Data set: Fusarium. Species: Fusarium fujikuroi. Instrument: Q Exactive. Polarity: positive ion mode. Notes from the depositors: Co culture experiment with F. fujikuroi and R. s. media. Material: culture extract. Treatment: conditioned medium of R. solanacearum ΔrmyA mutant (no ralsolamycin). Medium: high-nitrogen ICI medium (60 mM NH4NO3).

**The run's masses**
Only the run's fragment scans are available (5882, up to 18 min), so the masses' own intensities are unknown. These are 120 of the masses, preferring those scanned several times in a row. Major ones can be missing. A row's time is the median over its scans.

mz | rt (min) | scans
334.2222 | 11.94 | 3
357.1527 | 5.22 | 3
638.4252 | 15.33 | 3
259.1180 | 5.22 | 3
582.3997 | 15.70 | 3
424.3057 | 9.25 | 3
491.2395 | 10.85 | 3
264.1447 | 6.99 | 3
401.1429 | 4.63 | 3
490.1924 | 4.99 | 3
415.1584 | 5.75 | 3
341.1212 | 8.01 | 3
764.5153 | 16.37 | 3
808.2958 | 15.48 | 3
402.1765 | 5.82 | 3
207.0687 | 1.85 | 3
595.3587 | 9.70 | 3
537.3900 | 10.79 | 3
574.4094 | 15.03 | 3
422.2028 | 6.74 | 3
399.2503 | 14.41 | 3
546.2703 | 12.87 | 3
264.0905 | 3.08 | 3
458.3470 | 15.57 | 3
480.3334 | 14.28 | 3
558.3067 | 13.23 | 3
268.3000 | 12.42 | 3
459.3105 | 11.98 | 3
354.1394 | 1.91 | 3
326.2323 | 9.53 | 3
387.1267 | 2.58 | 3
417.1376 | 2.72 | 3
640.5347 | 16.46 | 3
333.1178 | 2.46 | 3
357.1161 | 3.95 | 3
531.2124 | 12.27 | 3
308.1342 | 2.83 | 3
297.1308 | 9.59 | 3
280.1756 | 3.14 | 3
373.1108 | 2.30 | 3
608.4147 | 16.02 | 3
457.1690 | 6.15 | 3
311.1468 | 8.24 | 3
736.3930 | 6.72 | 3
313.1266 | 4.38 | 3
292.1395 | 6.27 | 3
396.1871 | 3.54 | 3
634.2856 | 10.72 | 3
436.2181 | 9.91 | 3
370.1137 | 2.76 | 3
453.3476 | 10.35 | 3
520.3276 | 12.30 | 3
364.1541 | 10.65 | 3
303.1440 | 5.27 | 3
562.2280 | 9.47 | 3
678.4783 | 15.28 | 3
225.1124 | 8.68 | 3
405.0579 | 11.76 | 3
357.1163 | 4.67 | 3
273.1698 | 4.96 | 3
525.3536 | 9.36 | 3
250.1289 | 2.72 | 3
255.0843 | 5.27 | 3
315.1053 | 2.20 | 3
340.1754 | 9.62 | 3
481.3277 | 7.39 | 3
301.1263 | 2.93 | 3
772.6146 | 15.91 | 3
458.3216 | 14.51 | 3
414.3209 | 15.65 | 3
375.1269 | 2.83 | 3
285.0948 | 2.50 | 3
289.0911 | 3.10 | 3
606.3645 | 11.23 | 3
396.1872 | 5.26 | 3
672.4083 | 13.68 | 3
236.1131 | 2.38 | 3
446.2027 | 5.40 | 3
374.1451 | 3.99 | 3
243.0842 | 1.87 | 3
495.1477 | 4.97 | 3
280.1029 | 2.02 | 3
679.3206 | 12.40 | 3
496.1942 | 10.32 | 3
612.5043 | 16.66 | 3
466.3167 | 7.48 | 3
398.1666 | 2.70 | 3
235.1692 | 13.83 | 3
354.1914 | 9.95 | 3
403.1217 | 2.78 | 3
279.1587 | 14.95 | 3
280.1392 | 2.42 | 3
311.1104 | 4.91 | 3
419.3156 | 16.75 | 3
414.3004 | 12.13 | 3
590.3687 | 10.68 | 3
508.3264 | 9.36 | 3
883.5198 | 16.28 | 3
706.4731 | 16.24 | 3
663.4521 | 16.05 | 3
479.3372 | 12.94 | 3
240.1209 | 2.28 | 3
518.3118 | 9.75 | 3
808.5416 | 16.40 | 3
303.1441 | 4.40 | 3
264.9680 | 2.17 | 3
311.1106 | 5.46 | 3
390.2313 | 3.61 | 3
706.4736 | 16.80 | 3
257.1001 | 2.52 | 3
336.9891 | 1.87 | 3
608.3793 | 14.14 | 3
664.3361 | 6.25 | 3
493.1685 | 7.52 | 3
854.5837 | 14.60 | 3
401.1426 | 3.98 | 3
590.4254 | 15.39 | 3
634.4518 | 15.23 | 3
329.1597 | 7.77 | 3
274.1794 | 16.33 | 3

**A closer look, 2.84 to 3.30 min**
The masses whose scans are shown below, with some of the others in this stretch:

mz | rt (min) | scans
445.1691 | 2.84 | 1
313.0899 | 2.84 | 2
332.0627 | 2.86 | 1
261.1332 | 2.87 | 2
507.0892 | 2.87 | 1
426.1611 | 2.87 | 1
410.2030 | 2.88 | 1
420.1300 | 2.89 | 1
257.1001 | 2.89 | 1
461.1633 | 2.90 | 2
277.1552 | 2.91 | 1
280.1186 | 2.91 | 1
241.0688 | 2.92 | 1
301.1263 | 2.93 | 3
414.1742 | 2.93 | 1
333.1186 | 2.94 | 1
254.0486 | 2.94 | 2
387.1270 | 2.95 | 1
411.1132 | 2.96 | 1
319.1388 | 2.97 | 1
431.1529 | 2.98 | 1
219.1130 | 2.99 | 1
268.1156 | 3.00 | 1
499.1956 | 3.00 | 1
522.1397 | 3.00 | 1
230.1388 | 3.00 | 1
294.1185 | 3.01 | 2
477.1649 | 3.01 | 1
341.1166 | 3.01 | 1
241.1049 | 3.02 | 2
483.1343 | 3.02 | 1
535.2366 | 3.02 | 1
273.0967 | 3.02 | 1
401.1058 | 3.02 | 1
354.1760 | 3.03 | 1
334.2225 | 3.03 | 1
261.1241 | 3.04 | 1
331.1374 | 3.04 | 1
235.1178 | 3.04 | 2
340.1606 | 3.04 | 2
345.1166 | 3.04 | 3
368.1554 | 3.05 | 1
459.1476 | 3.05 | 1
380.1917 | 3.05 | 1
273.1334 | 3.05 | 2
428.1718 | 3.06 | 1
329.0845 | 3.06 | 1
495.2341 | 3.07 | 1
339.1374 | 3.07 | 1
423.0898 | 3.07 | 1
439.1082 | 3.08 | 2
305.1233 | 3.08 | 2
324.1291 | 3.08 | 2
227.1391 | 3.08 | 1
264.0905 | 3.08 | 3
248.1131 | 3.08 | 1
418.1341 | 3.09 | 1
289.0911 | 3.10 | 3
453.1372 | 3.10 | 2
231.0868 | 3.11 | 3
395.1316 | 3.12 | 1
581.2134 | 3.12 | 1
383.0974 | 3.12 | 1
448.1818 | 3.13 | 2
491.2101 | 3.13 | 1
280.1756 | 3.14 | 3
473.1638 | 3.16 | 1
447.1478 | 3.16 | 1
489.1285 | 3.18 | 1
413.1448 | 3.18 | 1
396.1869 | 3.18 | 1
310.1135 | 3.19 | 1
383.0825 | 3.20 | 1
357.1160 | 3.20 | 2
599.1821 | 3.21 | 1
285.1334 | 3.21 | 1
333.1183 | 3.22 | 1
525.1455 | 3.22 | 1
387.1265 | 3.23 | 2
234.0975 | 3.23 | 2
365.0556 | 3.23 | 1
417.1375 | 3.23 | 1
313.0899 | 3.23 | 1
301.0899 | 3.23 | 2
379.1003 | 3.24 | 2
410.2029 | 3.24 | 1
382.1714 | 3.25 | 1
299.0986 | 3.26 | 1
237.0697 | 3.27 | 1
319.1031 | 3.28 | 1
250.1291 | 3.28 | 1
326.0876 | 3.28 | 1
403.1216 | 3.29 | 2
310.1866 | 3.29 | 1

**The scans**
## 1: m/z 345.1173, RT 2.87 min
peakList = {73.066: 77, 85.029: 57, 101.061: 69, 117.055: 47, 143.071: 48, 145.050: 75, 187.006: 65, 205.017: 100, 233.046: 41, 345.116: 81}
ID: Fragments with one fitting formula: 117.055 C5H9O3+, 101.061 C5H9O2+, 85.029 C4H5O2+, 73.066 C4H9O+. No confident formula. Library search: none.

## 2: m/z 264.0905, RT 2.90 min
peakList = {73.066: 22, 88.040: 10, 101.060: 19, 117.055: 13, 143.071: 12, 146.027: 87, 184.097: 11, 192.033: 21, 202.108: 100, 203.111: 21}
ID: Candidate ion formulas, none certain: C10H18NO5S+, score 0.54. Top candidate: [M+H]+ of C10H17NO5S. Under C10H18NO5S+: fragment formulas: 202.108 C9H16NO4+, 192.033 C6H10NO4S+, 184.097 C9H14NO3+, 146.027 C5H8NO2S+, 117.055 C5H9O3+, 101.060 C5H9O2+, 88.040 C3H6NO2+, 73.066 C4H9O+. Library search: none.

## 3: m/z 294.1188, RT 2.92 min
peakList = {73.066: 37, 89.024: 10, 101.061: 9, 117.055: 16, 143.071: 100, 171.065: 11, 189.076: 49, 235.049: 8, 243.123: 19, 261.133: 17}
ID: Ion C11H20NO8+, likely [M+NH4]+ of C11H16O8; structure open.
Peak assignments: 73.066: C4H9O+; 89.024: C3H5O3+; 101.061: C5H9O2+; 117.055: C5H9O3+; 171.065: C8H11O4+; 189.076: C8H13O5+

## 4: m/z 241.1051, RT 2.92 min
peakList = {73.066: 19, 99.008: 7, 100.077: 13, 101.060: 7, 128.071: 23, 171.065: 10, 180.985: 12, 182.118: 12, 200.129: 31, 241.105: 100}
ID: Fragments with one fitting formula: 101.060 C5H9O2+, 100.077 C5H10NO+, 73.066 C4H9O+. No confident formula. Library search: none.

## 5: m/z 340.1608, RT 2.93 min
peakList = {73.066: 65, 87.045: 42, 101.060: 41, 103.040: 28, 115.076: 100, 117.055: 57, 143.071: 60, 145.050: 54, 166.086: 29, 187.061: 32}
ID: Candidate ion formulas, none certain: C13H26NO9+, score 0.70. Under C13H26NO9+: assigned ions: 187.061 C8H11O5+, 166.086 C9H12NO2+, 145.050 C6H9O4+, 117.055 C5H9O3+, 115.076 C6H11O2+, 103.040 C4H7O3+, 101.060 C5H9O2+, 87.045 C4H7O2+, 73.066 C4H9O+. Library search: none.

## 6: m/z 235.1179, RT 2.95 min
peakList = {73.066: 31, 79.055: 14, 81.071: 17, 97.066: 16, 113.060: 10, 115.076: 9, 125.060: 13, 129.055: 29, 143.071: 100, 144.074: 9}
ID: Tentative composition C10H19O6+.
Peak assignments: 73.066: C4H9O+; 79.055: C6H7+; 81.071: C6H9+; 97.066: C6H9O+; 113.060: C6H9O2+; 115.076: C6H11O2+; 125.060: C7H9O2+; 129.055: C6H9O3+

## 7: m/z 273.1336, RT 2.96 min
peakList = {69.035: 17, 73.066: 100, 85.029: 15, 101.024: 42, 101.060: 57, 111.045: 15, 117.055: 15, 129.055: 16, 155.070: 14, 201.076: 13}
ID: Candidate ion formulas, none certain: C13H21O6+, score 0.82. Top candidate: [M+H]+ of C13H20O6. Under C13H21O6+: fragment formulas: 201.076 C9H13O5+, 155.070 C8H11O3+, 129.055 C6H9O3+, 117.055 C5H9O3+, 111.045 C6H7O2+, 101.060 C5H9O2+, 101.024 C4H5O3+, 85.029 C4H5O2+, 73.066 C4H9O+, 69.035 C4H5O+. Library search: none.

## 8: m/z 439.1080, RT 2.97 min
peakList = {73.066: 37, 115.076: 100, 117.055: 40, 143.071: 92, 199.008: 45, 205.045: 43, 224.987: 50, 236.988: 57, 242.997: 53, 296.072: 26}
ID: Fragments with one fitting formula: 117.055 C5H9O3+, 73.066 C4H9O+. No confident formula. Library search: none.

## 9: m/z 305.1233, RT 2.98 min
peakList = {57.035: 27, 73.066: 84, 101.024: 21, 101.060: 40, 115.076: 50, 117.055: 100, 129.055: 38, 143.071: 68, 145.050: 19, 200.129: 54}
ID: Fragments with one fitting formula: 117.055 C5H9O3+, 101.060 C5H9O2+, 101.024 C4H5O3+, 73.066 C4H9O+, 57.035 C3H5O+. Candidate ion formulas, none certain: C14H17N4O4+, score 0.13. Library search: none.

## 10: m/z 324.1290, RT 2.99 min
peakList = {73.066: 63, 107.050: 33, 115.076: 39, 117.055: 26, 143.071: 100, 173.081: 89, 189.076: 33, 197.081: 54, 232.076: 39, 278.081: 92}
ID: Ion C12H22NO9+, likely [M+NH4]+ of C12H18O9; structure open.
Peak assignments: 73.066: C4H9O+; 107.050: C7H7O+; 115.076: C6H11O2+; 117.055: C5H9O3+; 173.081: C8H13O4+; 189.076: C8H13O5+; 197.081: C10H13O4+

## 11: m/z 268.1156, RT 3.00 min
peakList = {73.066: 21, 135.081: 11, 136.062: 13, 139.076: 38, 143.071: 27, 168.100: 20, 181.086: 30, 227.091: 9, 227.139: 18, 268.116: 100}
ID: Fragments with one fitting formula: 73.066 C4H9O+. No confident formula. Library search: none.

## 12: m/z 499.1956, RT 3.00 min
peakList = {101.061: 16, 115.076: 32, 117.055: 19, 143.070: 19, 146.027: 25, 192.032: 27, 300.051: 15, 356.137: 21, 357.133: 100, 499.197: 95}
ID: Fragments with one fitting formula: 117.055 C5H9O3+, 101.061 C5H9O2+. No confident formula. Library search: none.

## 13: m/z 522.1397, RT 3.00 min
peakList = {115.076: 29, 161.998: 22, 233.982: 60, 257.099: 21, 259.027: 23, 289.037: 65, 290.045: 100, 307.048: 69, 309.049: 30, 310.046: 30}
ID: No confident formula. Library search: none.

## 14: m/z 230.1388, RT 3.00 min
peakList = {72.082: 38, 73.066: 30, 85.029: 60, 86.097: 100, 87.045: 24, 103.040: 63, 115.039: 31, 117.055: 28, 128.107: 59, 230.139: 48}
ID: Ion C11H20NO4+, likely [M+H]+ of C11H19NO4; structure open. This scan alone may not settle the call.
Peak assignments: 72.082: C4H10N+; 73.066: C4H9O+; 85.029: C4H5O2+; 86.097: C5H12N+; 87.045: C4H7O2+; 103.040: C4H7O3+; 115.039: C5H7O3+; 117.055: C5H9O3+; 128.107: C7H14NO+; 230.139: precursor

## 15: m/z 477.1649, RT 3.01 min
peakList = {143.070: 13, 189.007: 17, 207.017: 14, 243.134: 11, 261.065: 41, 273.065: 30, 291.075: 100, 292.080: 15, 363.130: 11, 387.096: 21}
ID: Candidate ion formulas, none certain: C19H30N2O10P+, score 0.12. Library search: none.

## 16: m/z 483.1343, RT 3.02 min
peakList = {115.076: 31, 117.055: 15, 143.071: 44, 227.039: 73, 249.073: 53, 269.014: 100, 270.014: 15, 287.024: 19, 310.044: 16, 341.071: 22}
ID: Fragments with one fitting formula: 117.055 C5H9O3+. No confident formula. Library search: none.

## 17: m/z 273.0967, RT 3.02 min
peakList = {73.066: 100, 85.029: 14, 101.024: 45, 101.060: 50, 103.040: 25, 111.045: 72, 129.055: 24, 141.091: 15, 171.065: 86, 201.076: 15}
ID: The ion is C12H17O7+.
Peak assignments: 73.066: C4H9O+; 85.029: C4H5O2+; 101.024: C4H5O3+; 101.060: C5H9O2+; 103.040: C4H7O3+; 111.045: C6H7O2+; 129.055: C6H9O3+; 141.091: C8H13O2+; 171.065: C8H11O4+; 201.076: C9H13O5+

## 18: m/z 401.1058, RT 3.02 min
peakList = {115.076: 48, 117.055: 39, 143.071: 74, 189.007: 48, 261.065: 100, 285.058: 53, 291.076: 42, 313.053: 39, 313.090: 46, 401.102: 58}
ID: Fragments with one fitting formula: 117.055 C5H9O3+. No confident formula. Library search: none.

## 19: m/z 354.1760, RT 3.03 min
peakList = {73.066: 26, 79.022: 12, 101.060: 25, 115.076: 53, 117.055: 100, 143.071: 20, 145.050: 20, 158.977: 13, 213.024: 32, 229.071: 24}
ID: Fragments with one fitting formula: 117.055 C5H9O3+, 101.060 C5H9O2+, 73.066 C4H9O+. No confident formula. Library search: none.

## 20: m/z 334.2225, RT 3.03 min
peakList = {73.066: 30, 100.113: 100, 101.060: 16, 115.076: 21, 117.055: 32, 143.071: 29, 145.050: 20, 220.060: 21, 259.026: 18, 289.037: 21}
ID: Candidate ion formulas, none certain: C16H32NO6+, score 0.52. Under C16H32NO6+: fragment formulas: 145.050 C6H9O4+, 117.055 C5H9O3+, 115.076 C6H11O2+, 101.060 C5H9O2+, 73.066 C4H9O+. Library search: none.

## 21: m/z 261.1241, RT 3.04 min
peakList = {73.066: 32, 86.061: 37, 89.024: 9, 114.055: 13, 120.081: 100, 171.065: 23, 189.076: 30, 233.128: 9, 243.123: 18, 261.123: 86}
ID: Ion C14H17N2O3+, likely [M+H]+ of C14H16N2O3; structure open.
Peak assignments: 73.066: C4H9O+; 86.061: C4H8NO+; 89.024: C3H5O3+; 114.055: C5H8NO2+; 120.081: C8H10N+; 233.128: C13H17N2O2+; 261.123: precursor

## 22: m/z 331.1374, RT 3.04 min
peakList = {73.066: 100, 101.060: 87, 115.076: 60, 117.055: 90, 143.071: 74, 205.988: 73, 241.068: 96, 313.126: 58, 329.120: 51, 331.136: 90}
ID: Fragments with one fitting formula: 117.055 C5H9O3+, 101.060 C5H9O2+, 73.066 C4H9O+. No confident formula. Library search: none.

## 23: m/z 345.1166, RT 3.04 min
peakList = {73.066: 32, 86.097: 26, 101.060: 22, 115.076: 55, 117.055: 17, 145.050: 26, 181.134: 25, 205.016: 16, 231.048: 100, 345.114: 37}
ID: Fragments with one fitting formula: 117.055 C5H9O3+, 101.060 C5H9O2+, 86.097 C5H12N+, 73.066 C4H9O+. Commonly read as 86.097 (leucine or isoleucine immonium), though other structures fit. No confident formula. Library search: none.

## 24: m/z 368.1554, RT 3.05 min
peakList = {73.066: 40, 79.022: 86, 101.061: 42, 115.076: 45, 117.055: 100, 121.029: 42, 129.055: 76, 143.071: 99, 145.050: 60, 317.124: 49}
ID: Fragments with one fitting formula: 117.055 C5H9O3+, 101.061 C5H9O2+, 73.066 C4H9O+. No confident formula. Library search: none.

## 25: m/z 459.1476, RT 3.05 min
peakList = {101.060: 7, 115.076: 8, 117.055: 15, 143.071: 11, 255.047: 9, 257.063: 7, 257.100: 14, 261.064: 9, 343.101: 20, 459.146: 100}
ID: Fragments with one fitting formula: 117.055 C5H9O3+. No confident formula. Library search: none.

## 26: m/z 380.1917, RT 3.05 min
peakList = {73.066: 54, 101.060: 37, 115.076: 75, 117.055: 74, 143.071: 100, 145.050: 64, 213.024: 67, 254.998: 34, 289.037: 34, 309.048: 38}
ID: Tentative composition C16H30NO9+. The call may need more than this one scan.
Peak assignments: 73.066: C4H9O+; 101.060: C5H9O2+; 115.076: C6H11O2+; 117.055: C5H9O3+; 145.050: C6H9O4+; 213.024: C5H9O9+

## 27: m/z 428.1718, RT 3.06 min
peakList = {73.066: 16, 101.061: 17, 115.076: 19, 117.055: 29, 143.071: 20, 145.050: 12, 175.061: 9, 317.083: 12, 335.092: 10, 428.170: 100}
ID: Tentative composition C23H26NO7+.
Peak assignments: 73.066: C4H9O+; 101.061: C5H9O2+; 115.076: C6H11O2+; 117.055: C5H9O3+; 145.050: C6H9O4+; 175.061: C7H11O5+; 317.083: C20H13O4+; 335.092: C20H15O5+; 428.170: precursor

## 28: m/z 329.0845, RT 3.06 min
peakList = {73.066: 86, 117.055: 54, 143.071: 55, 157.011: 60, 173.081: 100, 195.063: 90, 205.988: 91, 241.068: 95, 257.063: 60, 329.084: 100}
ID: Elutes with scan 10, and together they fit one molecule, C12H18O9, as [M+NH4]+ there and [M+Na]+ here. Going by this scan only: Fragments with one fitting formula: 117.055 C5H9O3+, 73.066 C4H9O+. No confident formula. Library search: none.

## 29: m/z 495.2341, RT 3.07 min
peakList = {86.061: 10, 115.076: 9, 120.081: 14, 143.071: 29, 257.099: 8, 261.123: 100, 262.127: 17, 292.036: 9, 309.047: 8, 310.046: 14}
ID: Fragments with one fitting formula: 120.081 C8H10N+, 86.061 C4H8NO+. Candidate ion formulas, none certain: C24H35N2O9+, score 0.14. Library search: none.

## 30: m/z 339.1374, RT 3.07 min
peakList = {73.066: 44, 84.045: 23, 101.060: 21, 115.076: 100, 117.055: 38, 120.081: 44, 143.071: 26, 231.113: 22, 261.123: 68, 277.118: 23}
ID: Fragments with one fitting formula: 120.081 C8H10N+, 117.055 C5H9O3+, 101.060 C5H9O2+, 84.045 C4H6NO+, 73.066 C4H9O+. Commonly read as 120.081 (phenylalanine immonium), 84.045 (glutamate or glutamine fragment), though other structures fit. Candidate ion formulas, none certain: C16H23N2O4S+, score 0.31. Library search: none.

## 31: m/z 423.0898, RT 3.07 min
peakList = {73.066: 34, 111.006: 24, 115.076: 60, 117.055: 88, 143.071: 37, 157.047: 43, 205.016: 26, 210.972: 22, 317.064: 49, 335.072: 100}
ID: Tentative composition C17H20NaO11+.
Peak assignments: 73.066: C4H9O+; 111.006: C3H4NaO3+; 115.076: C6H11O2+; 117.055: C5H9O3+; 157.047: C5H10NaO4+; 317.064: C14H14NaO7+

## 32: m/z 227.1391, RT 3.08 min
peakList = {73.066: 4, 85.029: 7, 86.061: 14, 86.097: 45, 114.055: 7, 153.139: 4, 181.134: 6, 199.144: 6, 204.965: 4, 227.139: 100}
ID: The ion is C11H19N2O3+. Likely class: Carboxylic acids and derivatives.
Peak assignments: 73.066: C4H9O+; 85.029: C4H5O2+; 86.061: C4H8NO+; 86.097: C5H12N+; 114.055: C5H8NO2+; 153.139: C9H17N2+; 181.134: C10H17N2O+; 199.144: C10H19N2O2+; 227.139: precursor

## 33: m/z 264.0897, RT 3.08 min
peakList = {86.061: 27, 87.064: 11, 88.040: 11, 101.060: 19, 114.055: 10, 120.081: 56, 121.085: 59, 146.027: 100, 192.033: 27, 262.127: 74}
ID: Fragments with one fitting formula: 120.081 C8H10N+, 114.055 C5H8NO2+, 101.060 C5H9O2+, 88.040 C3H6NO2+, 86.061 C4H8NO+. Commonly read as 120.081 (phenylalanine immonium), though other structures fit. No confident formula. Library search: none.

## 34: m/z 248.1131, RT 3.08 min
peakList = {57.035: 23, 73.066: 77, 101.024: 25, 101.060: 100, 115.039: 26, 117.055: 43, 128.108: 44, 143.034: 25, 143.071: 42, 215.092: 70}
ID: Tentative composition C10H18NO6+.
Peak assignments: 57.035: C3H5O+; 73.066: C4H9O+; 101.024: C4H5O3+; 101.060: C5H9O2+; 115.039: C5H7O3+; 117.055: C5H9O3+; 128.108: C7H14NO+; 143.034: C6H7O4+

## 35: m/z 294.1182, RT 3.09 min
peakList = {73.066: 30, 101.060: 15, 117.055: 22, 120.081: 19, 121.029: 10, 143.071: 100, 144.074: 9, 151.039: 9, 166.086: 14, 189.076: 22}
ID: Ion C11H20NO8+, likely [M+NH4]+ of C11H16O8; structure open.
Peak assignments: 73.066: C4H9O+; 101.060: C5H9O2+; 117.055: C5H9O3+; 121.029: C7H5O2+; 151.039: C8H7O3+; 166.086: C9H12NO2+; 189.076: C8H13O5+

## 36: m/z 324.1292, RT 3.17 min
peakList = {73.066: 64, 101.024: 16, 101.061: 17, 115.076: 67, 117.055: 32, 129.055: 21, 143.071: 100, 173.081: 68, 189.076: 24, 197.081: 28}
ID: Ion C12H22NO9+, likely [M+NH4]+ of C12H18O9; structure open.
Peak assignments: 73.066: C4H9O+; 101.024: C4H5O3+; 101.061: C5H9O2+; 115.076: C6H11O2+; 117.055: C5H9O3+; 129.055: C6H9O3+; 173.081: C8H13O4+; 189.076: C8H13O5+; 197.081: C10H13O4+

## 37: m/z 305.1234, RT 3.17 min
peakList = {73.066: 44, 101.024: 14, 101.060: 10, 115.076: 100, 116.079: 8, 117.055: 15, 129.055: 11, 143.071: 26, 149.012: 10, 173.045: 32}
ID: Tentative composition C13H21O8+. This ion alone may not settle the call.
Peak assignments: 73.066: C4H9O+; 101.024: C4H5O3+; 101.060: C5H9O2+; 115.076: C6H11O2+; 117.055: C5H9O3+; 129.055: C6H9O3+; 173.045: C7H9O5+

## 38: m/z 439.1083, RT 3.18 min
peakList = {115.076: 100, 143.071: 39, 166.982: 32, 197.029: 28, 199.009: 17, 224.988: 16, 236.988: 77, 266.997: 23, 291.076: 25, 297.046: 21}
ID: No confident formula. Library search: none.

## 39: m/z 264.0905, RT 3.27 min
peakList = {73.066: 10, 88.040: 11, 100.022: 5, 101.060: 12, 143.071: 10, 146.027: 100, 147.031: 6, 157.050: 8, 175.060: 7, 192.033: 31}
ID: Candidate ion formulas, none certain: C10H18NO5S+, score 0.62. Top candidate: [M+H]+ of C10H17NO5S. Under C10H18NO5S+: fragments: 192.033 C6H10NO4S+, 175.060 C7H11O5+, 157.050 C7H9O4+, 146.027 C5H8NO2S+, 101.060 C5H9O2+, 100.022 C4H6NS+, 88.040 C3H6NO2+, 73.066 C4H9O+. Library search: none.

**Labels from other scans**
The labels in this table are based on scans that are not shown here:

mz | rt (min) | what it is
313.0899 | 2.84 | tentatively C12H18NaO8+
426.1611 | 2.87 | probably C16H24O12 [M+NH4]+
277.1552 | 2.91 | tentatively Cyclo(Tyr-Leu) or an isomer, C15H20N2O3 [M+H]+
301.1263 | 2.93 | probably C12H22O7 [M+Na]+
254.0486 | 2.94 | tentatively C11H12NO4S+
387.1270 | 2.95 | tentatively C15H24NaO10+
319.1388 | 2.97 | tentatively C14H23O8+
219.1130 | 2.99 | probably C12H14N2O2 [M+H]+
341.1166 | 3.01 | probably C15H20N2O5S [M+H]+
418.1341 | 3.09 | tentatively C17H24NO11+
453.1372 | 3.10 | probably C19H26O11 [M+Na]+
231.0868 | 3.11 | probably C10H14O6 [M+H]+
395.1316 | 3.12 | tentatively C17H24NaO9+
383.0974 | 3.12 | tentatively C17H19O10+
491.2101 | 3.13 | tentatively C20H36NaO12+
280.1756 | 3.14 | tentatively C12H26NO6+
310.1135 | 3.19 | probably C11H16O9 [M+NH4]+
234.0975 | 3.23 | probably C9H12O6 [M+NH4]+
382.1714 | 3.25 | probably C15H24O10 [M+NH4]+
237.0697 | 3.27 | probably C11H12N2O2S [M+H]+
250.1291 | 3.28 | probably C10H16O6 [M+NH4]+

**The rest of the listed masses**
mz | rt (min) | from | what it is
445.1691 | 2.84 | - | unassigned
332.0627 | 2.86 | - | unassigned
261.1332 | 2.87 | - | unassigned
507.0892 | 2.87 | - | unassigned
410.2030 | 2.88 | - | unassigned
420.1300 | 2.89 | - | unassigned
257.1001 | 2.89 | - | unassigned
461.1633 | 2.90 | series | likely an ethoxylated polymer, one of a series with steps of C2H4O
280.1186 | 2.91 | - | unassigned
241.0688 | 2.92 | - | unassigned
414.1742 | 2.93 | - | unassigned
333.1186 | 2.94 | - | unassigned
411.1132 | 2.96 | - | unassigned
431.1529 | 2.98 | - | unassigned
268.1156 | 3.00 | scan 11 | unassigned
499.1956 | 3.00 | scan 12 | unassigned
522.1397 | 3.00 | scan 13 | unassigned
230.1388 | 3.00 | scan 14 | probably C11H19NO4 [M+H]+
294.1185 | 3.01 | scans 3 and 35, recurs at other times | probably C11H16O8 [M+NH4]+ (perhaps background, or a peak's tail)
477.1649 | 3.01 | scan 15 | unassigned
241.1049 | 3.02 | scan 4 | unassigned
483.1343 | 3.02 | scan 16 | unassigned
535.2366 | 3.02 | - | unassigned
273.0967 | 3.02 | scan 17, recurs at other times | C12H17O7+ (perhaps background, or a peak's tail)
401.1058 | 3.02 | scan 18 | unassigned
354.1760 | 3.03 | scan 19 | unassigned
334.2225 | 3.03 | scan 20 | unassigned
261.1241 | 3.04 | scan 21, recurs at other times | probably C14H16N2O3 [M+H]+ (perhaps background, or a peak's tail)
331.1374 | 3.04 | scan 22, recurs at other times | unassigned (perhaps background, or a peak's tail)
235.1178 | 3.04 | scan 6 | tentatively C10H19O6+
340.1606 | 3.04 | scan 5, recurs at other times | unassigned (perhaps background, or a peak's tail)
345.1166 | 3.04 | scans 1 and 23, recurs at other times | unassigned (perhaps background, or a peak's tail)
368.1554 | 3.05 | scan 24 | unassigned
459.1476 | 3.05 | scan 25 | unassigned
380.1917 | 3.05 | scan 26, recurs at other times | tentatively C16H30NO9+ (perhaps background, or a peak's tail)
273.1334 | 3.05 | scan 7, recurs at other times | unassigned (perhaps background, or a peak's tail)
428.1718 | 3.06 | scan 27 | tentatively C23H26NO7+
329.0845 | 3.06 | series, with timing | probably [M+Na]+ of the molecule that gives 324.1291 (C12H18O9)
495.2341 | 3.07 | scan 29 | unassigned
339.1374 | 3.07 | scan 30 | unassigned
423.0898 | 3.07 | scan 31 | tentatively C17H20NaO11+
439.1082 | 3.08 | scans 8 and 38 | unassigned
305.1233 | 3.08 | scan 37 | tentatively C13H21O8+
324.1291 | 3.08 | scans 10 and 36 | probably C12H18O9 [M+NH4]+
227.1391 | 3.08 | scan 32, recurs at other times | C11H19N2O3+ (perhaps background, or a peak's tail)
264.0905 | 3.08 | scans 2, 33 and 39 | unassigned
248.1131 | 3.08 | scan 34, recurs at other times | tentatively C10H18NO6+ (perhaps background, or a peak's tail)
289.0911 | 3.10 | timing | probably [M+H-H2O]+ of the molecule that gives 324.1291 (C12H18O9)
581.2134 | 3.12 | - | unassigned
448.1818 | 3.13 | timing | probably [M+NH4]+ of the molecule that gives 453.1372 (C19H26O11)
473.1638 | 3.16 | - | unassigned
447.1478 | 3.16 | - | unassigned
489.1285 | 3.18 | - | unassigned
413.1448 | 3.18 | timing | probably [M+H-H2O]+ of the molecule that gives 453.1372 (C19H26O11)
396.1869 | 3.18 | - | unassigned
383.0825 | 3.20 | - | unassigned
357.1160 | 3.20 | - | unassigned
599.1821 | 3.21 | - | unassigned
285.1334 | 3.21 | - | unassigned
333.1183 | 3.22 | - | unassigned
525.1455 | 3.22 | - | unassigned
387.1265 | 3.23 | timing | probably [M+Na]+ of the molecule that gives 382.1714 (C15H24O10)
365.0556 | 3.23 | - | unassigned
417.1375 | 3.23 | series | likely an ethoxylated polymer, one of a series with steps of C2H4O
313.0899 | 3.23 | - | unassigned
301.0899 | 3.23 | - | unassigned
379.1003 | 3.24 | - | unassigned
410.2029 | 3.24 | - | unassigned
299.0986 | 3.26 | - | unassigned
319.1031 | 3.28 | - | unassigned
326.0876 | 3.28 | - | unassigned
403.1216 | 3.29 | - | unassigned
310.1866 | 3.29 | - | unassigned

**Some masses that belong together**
- At 3.08 min, 3 masses probably come from one molecule, C12H18O9: 324.1291 [M+NH4]+, 329.0845 [M+Na]+ and 289.0911 [M+H-H2O]+.
- At 3.10 min, 3 masses probably come from one molecule, C19H26O11: 453.1372 [M+Na]+, 448.1818 [M+NH4]+ and 413.1448 [M+H-H2O]+.
- At 3.25 min, 2 masses probably come from one molecule, C15H24O10: 382.1714 [M+NH4]+ and 387.1265 [M+Na]+.